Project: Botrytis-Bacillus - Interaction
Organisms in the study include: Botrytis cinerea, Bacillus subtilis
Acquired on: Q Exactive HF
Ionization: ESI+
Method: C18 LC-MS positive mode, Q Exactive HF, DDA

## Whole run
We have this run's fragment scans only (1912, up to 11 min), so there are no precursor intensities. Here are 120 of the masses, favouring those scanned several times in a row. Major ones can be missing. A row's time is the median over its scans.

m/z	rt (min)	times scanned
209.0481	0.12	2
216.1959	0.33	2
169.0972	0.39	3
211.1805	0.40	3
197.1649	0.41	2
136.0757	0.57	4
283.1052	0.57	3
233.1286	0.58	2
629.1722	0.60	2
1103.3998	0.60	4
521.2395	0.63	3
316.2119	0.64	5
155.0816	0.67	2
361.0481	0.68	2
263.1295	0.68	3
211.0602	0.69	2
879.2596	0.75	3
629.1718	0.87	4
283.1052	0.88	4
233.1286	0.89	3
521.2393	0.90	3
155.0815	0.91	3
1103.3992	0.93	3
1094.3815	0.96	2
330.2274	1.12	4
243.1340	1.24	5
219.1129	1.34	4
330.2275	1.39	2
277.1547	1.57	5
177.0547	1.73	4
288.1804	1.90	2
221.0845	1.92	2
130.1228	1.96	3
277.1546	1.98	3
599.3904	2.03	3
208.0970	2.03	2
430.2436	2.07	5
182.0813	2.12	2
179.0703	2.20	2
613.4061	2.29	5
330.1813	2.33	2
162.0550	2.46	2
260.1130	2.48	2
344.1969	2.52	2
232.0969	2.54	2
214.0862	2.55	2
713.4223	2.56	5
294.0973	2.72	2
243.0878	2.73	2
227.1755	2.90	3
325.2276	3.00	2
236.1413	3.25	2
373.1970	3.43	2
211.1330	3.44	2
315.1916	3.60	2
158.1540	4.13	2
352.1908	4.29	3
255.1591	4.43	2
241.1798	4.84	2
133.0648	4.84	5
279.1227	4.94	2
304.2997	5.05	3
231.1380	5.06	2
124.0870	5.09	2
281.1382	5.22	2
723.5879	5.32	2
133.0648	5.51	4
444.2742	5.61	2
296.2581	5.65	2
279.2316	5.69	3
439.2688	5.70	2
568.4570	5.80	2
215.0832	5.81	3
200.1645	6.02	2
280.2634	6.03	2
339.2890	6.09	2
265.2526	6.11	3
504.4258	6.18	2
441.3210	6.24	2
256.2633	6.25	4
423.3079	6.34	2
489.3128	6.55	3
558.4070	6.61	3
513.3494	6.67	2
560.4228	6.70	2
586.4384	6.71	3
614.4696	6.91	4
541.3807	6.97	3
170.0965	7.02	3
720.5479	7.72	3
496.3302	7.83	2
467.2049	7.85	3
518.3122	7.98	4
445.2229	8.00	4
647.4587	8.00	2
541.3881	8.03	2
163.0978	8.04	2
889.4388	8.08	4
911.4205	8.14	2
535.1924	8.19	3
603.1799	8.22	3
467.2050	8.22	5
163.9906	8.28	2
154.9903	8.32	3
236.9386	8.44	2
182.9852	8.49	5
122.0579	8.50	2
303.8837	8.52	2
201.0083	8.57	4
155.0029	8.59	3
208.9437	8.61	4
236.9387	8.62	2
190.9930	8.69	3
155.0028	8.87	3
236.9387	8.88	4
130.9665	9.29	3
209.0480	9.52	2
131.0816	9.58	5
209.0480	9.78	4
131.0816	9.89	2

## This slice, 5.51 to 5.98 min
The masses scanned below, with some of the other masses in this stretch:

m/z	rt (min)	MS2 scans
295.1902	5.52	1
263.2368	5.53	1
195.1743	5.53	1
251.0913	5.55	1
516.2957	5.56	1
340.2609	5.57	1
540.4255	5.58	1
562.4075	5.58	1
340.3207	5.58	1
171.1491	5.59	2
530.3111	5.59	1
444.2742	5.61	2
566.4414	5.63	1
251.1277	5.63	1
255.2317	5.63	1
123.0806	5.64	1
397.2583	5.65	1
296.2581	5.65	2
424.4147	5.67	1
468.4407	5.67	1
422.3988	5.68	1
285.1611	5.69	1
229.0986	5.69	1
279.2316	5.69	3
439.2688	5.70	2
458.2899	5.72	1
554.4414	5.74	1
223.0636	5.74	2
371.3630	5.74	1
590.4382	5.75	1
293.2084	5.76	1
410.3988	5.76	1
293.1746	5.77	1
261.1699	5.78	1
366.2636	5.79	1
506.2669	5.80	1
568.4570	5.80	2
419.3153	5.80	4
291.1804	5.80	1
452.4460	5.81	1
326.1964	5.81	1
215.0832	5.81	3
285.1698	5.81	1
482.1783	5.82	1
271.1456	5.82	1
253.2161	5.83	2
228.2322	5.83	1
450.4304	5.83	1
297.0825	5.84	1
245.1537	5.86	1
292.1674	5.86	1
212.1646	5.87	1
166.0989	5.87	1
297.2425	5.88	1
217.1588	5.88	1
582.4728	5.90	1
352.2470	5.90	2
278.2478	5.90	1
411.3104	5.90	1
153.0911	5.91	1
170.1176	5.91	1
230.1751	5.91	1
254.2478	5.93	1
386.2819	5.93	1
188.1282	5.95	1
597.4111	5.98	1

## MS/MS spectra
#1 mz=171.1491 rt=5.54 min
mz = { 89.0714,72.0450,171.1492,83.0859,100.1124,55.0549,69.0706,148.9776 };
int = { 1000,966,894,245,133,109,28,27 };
Likely formula C9H18N2O ([M+H]+, ion C9H19N2O+).
Peak formulas, by exact mass: m/z 171.1492 precursor; m/z 100.1124 C6H14N+ (loss of C3H5NO); m/z 89.0714 C3H9N2O+ (loss of C6H10); m/z 83.0859 C6H11+ (loss of C3H8N2O); m/z 72.0450 C3H6NO+ (loss of C6H13N); m/z 55.0549 C4H7+
Ranked candidates for C9H18N2O [M+H]+: 3-Cyclohexyl-1,1-dimethylurea, CN(C)C(=O)NC1CCCCC1 (0.28); other (0.72)

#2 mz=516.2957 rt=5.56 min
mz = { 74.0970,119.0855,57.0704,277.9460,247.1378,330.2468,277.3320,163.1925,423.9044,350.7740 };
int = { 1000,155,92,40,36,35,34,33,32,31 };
By mass alone: 119.0855 C9H11+, 74.0970 C4H12N+, 57.0704 C4H9+. No confident formula. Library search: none.

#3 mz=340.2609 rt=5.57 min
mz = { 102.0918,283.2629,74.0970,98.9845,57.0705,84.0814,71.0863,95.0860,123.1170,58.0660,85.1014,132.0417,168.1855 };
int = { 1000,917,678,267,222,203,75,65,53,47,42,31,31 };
By mass alone: 123.1170 C9H15+, 102.0918 C5H12NO+, 95.0860 C7H11+, 84.0814 C5H10N+, 74.0970 C4H12N+, 57.0705 C4H9+. Commonly read as 84.0814 (lysine or pipecolate immonium), though other structures fit. No confident formula. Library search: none.

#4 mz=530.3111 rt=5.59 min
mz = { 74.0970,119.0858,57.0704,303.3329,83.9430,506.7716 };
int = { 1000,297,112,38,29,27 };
Formula candidates: C30H44NO7+ 0.71. Assuming C30H44NO7+: fragment formulas: 119.0858 C9H11+, 74.0970 C4H12N+, 57.0704 C4H9+. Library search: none.

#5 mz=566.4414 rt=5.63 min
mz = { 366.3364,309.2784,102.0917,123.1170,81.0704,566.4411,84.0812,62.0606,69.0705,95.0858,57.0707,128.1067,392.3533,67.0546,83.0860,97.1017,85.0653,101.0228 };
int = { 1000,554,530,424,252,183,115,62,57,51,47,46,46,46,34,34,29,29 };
Likely formula C33H59NO6 ([M+H]+, ion C33H60NO6+).
Peak formulas, by exact mass: m/z 566.4411 precursor; m/z 392.3533 C25H46NO2+; m/z 366.3364 C23H44NO2+; m/z 128.1067 C7H14NO+; m/z 123.1170 C9H15+; m/z 102.0917 C5H12NO+; m/z 95.0858 C7H11+; m/z 84.0812 C5H10N+; m/z 81.0704 C6H9+; m/z 69.0705 C5H9+; m/z 67.0546 C5H7+; m/z 62.0606 C2H8NO+; m/z 57.0707 C4H9+
Ranked candidates for C33H59NO6 [M+H]+: CCCCCCCCC=CCCCCCCCC(=O)OCCN1C(C)(C)CC(OC(=O)CCC(=O)O)CC1(C)C (in silico) (0.18); other (0.82)

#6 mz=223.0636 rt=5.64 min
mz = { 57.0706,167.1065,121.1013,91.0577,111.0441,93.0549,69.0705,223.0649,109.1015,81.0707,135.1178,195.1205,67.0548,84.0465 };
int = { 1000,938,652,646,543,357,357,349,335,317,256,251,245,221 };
Reads as metal adduct ion. A better scan would help confirm this.

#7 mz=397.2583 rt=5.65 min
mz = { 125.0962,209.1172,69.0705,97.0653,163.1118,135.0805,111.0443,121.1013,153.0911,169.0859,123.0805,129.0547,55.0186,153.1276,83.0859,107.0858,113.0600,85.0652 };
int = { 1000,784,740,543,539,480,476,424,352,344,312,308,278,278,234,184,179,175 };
Likely formula C22H36O6 ([M+H]+, ion C22H37O6+).
Peak formulas, by exact mass: m/z 209.1172 C12H17O3+; m/z 169.0859 C9H13O3+; m/z 163.1118 C11H15O+; m/z 153.1276 C10H17O+; m/z 153.0911 C9H13O2+; m/z 135.0805 C9H11O+; m/z 129.0547 C6H9O3+; m/z 125.0962 C8H13O+; m/z 123.0805 C8H11O+; m/z 121.1013 C9H13+; m/z 113.0600 C6H9O2+; m/z 111.0443 C6H7O2+; m/z 107.0858 C8H11+; m/z 97.0653 C6H9O+; m/z 85.0652 C5H9O+; m/z 83.0859 C6H11+; m/z 69.0705 C5H9+; m/z 55.0186 C3H3O+

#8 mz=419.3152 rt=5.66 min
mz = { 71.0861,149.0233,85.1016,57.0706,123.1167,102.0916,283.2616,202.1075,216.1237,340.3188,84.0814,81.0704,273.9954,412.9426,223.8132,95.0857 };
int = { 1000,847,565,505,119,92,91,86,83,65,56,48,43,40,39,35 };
Likely formula C26H42O4 ([M+H]+, ion C26H43O4+).
Peak formulas, by exact mass: m/z 149.0233 C8H5O3+; m/z 123.1167 C9H15+; m/z 85.1016 C6H13+; m/z 81.0704 C6H9+; m/z 71.0861 C5H11+; m/z 57.0706 C4H9+

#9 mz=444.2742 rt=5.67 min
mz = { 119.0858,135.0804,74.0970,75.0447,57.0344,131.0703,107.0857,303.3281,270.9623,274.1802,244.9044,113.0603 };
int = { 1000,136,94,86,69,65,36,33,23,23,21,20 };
Formula candidates: C26H38NO5+ 0.84. Assuming C26H38NO5+: peaks explained: 135.0804 C9H11O+, 131.0703 C6H11O3+, 119.0858 C9H11+, 75.0447 C3H7O2+, 74.0970 C4H12N+, 57.0344 C3H5O+. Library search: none.

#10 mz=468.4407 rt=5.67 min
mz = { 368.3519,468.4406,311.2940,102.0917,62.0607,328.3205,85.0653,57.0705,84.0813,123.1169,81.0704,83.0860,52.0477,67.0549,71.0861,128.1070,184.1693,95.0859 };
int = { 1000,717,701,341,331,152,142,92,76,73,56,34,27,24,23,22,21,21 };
The ion is C29H58NO3+.

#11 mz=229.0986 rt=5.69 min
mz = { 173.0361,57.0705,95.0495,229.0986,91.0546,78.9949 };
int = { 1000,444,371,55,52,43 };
Likely formula C11H17O3P ([M+H]+, ion C11H18O3P+).
Peak formulas, by exact mass: m/z 229.0986 precursor; m/z 173.0361 C7H10O3P+ (loss of C4H8); m/z 91.0546 C7H7+; m/z 57.0705 C4H9+
Ranked candidates for C11H17O3P [M+H]+: (4-tert-butylphenoxy)-methylphosphinic acid, CC(C)(C)c1ccc(OP(C)(=O)O)cc1 (0.10); [butoxy(methyl)phosphoryl]oxybenzene, CCCCOP(C)(=O)Oc1ccccc1 (0.05); other (0.85)

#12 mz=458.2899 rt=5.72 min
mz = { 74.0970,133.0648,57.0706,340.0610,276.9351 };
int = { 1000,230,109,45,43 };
Formula candidates: C27H40NO5+ 0.69. Assuming C27H40NO5+: fragment formulas: 133.0648 C9H9O+, 74.0970 C4H12N+, 57.0706 C4H9+. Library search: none.

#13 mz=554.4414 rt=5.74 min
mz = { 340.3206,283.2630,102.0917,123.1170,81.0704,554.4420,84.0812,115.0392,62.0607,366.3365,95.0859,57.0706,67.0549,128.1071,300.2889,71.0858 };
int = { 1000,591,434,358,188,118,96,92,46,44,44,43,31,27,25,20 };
The ion is C32H60NO6+.
Peak formulas, by exact mass: m/z 554.4420 precursor; m/z 366.3365 C23H44NO2+; m/z 283.2630 C18H35O2+; m/z 123.1170 C9H15+; m/z 115.0392 C5H7O3+; m/z 102.0917 C5H12NO+; m/z 95.0859 C7H11+; m/z 84.0812 C5H10N+; m/z 81.0704 C6H9+; m/z 62.0607 C2H8NO+; m/z 57.0706 C4H9+

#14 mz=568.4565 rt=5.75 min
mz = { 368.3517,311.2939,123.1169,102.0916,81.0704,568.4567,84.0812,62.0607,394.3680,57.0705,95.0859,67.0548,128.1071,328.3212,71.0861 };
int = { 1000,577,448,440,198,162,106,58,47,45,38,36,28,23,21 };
Likely formula C33H61NO6 ([M+H]+, ion C33H62NO6+).

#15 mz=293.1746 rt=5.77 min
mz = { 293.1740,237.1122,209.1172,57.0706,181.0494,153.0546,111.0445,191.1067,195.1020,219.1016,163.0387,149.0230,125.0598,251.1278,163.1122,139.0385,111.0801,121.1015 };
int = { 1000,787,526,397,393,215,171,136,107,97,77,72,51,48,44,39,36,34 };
Likely formula C17H24O4 ([M+H]+, ion C17H25O4+).
Peak formulas, by exact mass: m/z 293.1740 precursor; m/z 251.1278 C14H19O4+ (loss of C3H6); m/z 237.1122 C13H17O4+ (loss of C4H8); m/z 219.1016 C13H15O3+ (loss of C4H10O); m/z 209.1172 C12H17O3+ (loss of C5H8O); m/z 195.1020 C11H15O3+ (loss of C6H10O); m/z 191.1067 C12H15O2+; m/z 181.0494 C9H9O4+; m/z 163.1122 C11H15O+; m/z 163.0387 C9H7O3+; m/z 153.0546 C8H9O3+; m/z 149.0230 C8H5O3+; m/z 139.0385 C7H7O3+; m/z 125.0598 C7H9O2+; m/z 121.1015 C9H13+; m/z 111.0801 C7H11O+; m/z 111.0445 C6H7O2+; m/z 57.0706 C4H9+

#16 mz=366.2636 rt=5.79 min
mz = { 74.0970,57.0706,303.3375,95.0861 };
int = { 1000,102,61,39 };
Best ion formula, uncertain: C21H36NO4+.
Peak formulas, by exact mass: m/z 74.0970 C4H12N+; m/z 57.0706 C4H9+

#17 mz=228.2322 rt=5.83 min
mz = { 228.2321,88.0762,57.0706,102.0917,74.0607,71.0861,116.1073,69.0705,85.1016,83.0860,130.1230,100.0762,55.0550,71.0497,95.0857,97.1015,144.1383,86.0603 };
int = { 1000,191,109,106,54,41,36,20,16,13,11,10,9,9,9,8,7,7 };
Tetradecanamide, CCCCCCCCCCCCCC(N)=O or a close isomer (C14H29NO, [M+H]+).
Peak formulas, by exact mass: m/z 228.2321 precursor; m/z 130.1230 C7H16NO+ (loss of C7H14); m/z 116.1073 C6H14NO+; m/z 102.0917 C5H12NO+; m/z 100.0762 C5H10NO+; m/z 95.0857 C7H11+; m/z 88.0762 C4H10NO+; m/z 85.1016 C6H13+; m/z 83.0860 C6H11+; m/z 74.0607 C3H8NO+; m/z 71.0861 C5H11+; m/z 71.0497 C4H7O+; m/z 69.0705 C5H9+; m/z 57.0706 C4H9+; m/z 55.0550 C4H7+

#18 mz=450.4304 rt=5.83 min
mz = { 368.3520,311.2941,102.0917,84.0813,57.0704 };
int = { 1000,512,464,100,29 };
The ion is C29H56NO2+.
Peak formulas, by exact mass: m/z 368.3520 C23H46NO2+ (loss of C6H10); m/z 102.0917 C5H12NO+; m/z 84.0813 C5H10N+

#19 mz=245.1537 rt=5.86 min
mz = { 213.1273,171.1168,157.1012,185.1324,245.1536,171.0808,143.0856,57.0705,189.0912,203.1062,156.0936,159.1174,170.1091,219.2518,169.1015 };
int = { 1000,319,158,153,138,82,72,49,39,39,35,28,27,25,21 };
The ion is C16H21O2+.
Peak formulas, by exact mass: m/z 245.1536 precursor; m/z 213.1273 C15H17O+ (loss of CH4O); m/z 185.1324 C14H17+ (loss of C2H4O2); m/z 171.1168 C13H15+ (loss of C3H6O2); m/z 171.0808 C12H11O+ (loss of C4H10O); m/z 157.1012 C12H13+ (loss of C4H8O2); m/z 143.0856 C11H11+; m/z 57.0705 C4H9+

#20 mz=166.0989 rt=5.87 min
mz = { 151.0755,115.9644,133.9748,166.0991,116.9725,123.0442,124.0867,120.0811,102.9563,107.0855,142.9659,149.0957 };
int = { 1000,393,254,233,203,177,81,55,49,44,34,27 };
By mass alone: 124.0867 C6H10N3+, 123.0442 C7H7O2+, 120.0811 C8H10N+. No confident formula. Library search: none.

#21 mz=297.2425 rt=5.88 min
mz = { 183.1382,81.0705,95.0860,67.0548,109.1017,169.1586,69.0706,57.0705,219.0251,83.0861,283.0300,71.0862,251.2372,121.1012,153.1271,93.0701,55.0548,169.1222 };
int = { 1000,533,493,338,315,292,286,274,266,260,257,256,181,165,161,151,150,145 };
The ion is C18H33O3+.
Peak formulas, by exact mass: m/z 251.2372 C17H31O+ (loss of CH2O2); m/z 183.1382 C11H19O2+; m/z 169.1586 C11H21O+; m/z 169.1222 C10H17O2+; m/z 153.1271 C10H17O+; m/z 121.1012 C9H13+; m/z 109.1017 C8H13+; m/z 95.0860 C7H11+; m/z 93.0701 C7H9+; m/z 83.0861 C6H11+; m/z 81.0705 C6H9+; m/z 71.0862 C5H11+; m/z 69.0706 C5H9+; m/z 67.0548 C5H7+; m/z 57.0705 C4H9+; m/z 55.0548 C4H7+

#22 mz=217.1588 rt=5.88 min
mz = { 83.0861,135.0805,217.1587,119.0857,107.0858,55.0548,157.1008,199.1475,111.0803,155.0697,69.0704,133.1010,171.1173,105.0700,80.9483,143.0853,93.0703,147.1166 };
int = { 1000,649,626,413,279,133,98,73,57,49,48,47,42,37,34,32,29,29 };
Likely formula C15H20O ([M+H]+, ion C15H21O+).
Peak formulas, by exact mass: m/z 217.1587 precursor; m/z 171.1173 C13H15+ (loss of C2H6O); m/z 157.1008 C12H13+ (loss of C3H8O); m/z 135.0805 C9H11O+ (loss of C6H10); m/z 133.1010 C10H13+ (loss of C5H8O); m/z 119.0857 C9H11+ (loss of C6H10O); m/z 111.0803 C7H11O+; m/z 107.0858 C8H11+; m/z 83.0861 C6H11+; m/z 69.0704 C5H9+; m/z 55.0548 C4H7+

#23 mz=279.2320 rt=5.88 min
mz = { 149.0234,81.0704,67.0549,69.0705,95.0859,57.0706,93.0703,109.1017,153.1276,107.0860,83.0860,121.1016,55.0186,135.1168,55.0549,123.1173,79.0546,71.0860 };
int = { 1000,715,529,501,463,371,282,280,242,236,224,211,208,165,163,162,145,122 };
The ion is C18H31O2+.
Peak formulas, by exact mass: m/z 153.1276 C10H17O+; m/z 135.1168 C10H15+; m/z 123.1173 C9H15+; m/z 121.1016 C9H13+; m/z 109.1017 C8H13+; m/z 107.0860 C8H11+; m/z 95.0859 C7H11+; m/z 93.0703 C7H9+; m/z 83.0860 C6H11+; m/z 81.0704 C6H9+; m/z 79.0546 C6H7+; m/z 71.0860 C5H11+; m/z 69.0705 C5H9+; m/z 67.0549 C5H7+; m/z 57.0706 C4H9+; m/z 55.0549 C4H7+; m/z 55.0186 C3H3O+

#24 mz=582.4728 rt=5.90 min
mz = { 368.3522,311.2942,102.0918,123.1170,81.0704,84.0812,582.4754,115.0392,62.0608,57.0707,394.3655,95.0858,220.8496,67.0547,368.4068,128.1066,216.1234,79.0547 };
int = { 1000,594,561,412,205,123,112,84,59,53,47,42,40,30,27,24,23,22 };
The ion is C34H64NO6+.
Peak formulas, by exact mass: m/z 582.4754 precursor; m/z 368.3522 C23H46NO2+; m/z 311.2942 C20H39O2+; m/z 123.1170 C9H15+; m/z 115.0392 C5H7O3+; m/z 102.0918 C5H12NO+; m/z 95.0858 C7H11+; m/z 84.0812 C5H10N+; m/z 81.0704 C6H9+; m/z 62.0608 C2H8NO+; m/z 57.0707 C4H9+

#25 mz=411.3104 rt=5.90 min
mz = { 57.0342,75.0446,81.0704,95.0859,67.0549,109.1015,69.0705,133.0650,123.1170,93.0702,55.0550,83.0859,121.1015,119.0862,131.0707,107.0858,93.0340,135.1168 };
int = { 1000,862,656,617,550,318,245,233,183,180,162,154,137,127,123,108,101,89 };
Best ion formula, uncertain: C24H43O5+.
Peak formulas, by exact mass: m/z 135.1168 C10H15+; m/z 133.0650 C9H9O+; m/z 131.0707 C6H11O3+; m/z 123.1170 C9H15+; m/z 121.1015 C9H13+; m/z 119.0862 C9H11+; m/z 109.1015 C8H13+; m/z 107.0858 C8H11+; m/z 95.0859 C7H11+; m/z 93.0702 C7H9+; m/z 93.0340 C6H5O+; m/z 83.0859 C6H11+; m/z 81.0704 C6H9+; m/z 75.0446 C3H7O2+; m/z 69.0705 C5H9+; m/z 67.0549 C5H7+; m/z 57.0342 C3H5O+; m/z 55.0550 C4H7+

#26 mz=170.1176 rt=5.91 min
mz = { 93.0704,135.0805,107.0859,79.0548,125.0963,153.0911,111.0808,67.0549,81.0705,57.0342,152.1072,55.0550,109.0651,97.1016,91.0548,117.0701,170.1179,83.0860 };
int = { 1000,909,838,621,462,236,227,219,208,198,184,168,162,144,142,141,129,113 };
The ion is C9H16NO2+.
Peak formulas, by exact mass: m/z 170.1179 precursor; m/z 153.0911 C9H13O2+ (loss of NH3); m/z 152.1072 C9H14NO+ (loss of H2O); m/z 135.0805 C9H11O+ (loss of H2O + NH3); m/z 125.0963 C8H13O+ (loss of CH3NO); m/z 117.0701 C9H9+ (loss of 2 H2O + NH3); m/z 111.0808 C7H11O+ (loss of C2H5NO); m/z 109.0651 C7H9O+ (loss of C2H7NO); m/z 107.0859 C8H11+ (loss of CH5NO2); m/z 97.1016 C7H13+ (loss of C2H3NO2); m/z 93.0704 C7H9+ (loss of C2H7NO2); m/z 91.0548 C7H7+; m/z 83.0860 C6H11+ (loss of C3H5NO2); m/z 81.0705 C6H9+ (loss of C3H7NO2); m/z 79.0548 C6H7+ (loss of C3H9NO2); m/z 67.0549 C5H7+; m/z 57.0342 C3H5O+; m/z 55.0550 C4H7+

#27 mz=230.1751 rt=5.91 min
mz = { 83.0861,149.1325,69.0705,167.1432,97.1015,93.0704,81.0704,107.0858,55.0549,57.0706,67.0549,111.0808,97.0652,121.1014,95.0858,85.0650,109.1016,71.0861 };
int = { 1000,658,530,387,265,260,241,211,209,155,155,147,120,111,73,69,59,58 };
The ion is C12H24NO3+.
Peak formulas, by exact mass: m/z 167.1432 C11H19O+ (loss of CH5NO2); m/z 149.1325 C11H17+; m/z 121.1014 C9H13+; m/z 111.0808 C7H11O+; m/z 109.1016 C8H13+; m/z 107.0858 C8H11+; m/z 97.1015 C7H13+; m/z 97.0652 C6H9O+; m/z 95.0858 C7H11+; m/z 93.0704 C7H9+; m/z 85.0650 C5H9O+; m/z 83.0861 C6H11+; m/z 81.0704 C6H9+; m/z 71.0861 C5H11+; m/z 69.0705 C5H9+; m/z 67.0549 C5H7+; m/z 57.0706 C4H9+; m/z 55.0549 C4H7+

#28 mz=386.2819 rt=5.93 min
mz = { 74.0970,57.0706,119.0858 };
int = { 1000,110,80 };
By mass alone: 119.0858 C9H11+, 74.0970 C4H12N+. Formula candidates: C21H41NO3P+ 0.21. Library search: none.

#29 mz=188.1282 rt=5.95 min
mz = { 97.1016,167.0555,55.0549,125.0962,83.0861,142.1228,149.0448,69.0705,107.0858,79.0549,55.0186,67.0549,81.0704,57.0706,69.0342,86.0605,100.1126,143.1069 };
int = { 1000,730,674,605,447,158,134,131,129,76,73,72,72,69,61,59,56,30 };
Likely formula C9H17NO3 ([M+H]+, ion C9H18NO3+).
Peak formulas, by exact mass: m/z 142.1228 C8H16NO+ (loss of CH2O2); m/z 125.0962 C8H13O+ (loss of CH5NO2); m/z 107.0858 C8H11+; m/z 100.1126 C6H14N+ (loss of C3H4O3); m/z 97.1016 C7H13+ (loss of C2H5NO3); m/z 86.0605 C4H8NO+; m/z 83.0861 C6H11+; m/z 81.0704 C6H9+; m/z 79.0549 C6H7+; m/z 69.0705 C5H9+; m/z 69.0342 C4H5O+; m/z 67.0549 C5H7+; m/z 57.0706 C4H9+; m/z 55.0549 C4H7+; m/z 55.0186 C3H3O+

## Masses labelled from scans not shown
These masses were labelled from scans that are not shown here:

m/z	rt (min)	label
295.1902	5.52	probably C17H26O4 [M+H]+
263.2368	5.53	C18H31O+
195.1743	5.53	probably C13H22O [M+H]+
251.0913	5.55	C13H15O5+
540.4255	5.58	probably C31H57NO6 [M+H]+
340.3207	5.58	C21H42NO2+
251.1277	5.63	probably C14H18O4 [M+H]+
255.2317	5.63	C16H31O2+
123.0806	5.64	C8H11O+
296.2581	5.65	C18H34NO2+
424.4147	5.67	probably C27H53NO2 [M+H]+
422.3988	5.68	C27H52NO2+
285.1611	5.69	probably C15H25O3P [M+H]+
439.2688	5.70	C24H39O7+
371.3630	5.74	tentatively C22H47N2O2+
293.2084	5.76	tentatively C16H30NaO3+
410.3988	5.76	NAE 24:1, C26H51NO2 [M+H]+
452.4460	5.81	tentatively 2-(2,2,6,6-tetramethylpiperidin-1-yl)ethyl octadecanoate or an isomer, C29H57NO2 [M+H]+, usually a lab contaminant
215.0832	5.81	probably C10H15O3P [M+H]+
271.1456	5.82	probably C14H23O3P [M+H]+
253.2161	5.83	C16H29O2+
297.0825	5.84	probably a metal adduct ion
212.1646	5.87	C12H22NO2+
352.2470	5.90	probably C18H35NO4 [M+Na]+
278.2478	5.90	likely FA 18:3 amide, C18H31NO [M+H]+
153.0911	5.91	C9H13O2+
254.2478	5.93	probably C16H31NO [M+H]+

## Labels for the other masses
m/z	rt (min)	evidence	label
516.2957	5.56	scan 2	unknown
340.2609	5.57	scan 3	unknown
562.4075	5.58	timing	probably [M+Na]+ of the molecule that gives 540.4255 (C31H57NO6)
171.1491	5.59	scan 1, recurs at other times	probably C9H18N2O [M+H]+ (perhaps background, or a peak's tail)
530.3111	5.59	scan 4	unknown
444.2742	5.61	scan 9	unknown
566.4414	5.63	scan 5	probably C33H59NO6 [M+H]+
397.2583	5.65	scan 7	probably C22H36O6 [M+H]+
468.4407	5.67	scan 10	probably C29H58NO3+
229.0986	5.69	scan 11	probably C11H17O3P [M+H]+
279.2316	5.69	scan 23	C18H31O2+
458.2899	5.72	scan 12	unknown
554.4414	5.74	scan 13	C32H60NO6+
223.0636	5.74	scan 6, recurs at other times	probably a metal adduct ion (perhaps background, or a peak's tail)
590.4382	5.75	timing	probably [M+Na]+ of the molecule that gives 568.4570 (C33H61NO6)
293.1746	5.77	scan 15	probably C17H24O4 [M+H]+
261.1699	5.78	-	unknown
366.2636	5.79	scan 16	tentatively C21H36NO4+
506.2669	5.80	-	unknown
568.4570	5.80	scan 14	probably C33H61NO6 [M+H]+
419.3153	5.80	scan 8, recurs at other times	probably C26H42O4 [M+H]+ (perhaps background, or a peak's tail)
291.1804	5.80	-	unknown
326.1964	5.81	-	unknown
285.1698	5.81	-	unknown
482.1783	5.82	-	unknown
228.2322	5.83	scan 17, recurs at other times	Tetradecanamide or an isomer, C14H29NO [M+H]+, usually a lab contaminant (perhaps background, or a peak's tail)
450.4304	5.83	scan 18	C29H56NO2+
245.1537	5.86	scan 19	C16H21O2+
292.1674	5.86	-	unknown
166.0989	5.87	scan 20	unknown
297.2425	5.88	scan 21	C18H33O3+
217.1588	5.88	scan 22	probably C15H20O [M+H]+
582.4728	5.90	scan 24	C34H64NO6+
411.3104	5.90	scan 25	tentatively C24H43O5+
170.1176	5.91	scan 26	C9H16NO2+
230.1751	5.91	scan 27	C12H24NO3+
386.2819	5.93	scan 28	unknown
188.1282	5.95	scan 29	probably C9H17NO3 [M+H]+
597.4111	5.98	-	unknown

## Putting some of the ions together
- At 5.58 min, 2 masses probably come from one molecule, C31H57NO6: 540.4255 [M+H]+ and 562.4075 [M+Na]+.
- At 5.80 min, 2 masses probably come from one molecule, C33H61NO6: 568.4570 [M+H]+ and 590.4382 [M+Na]+.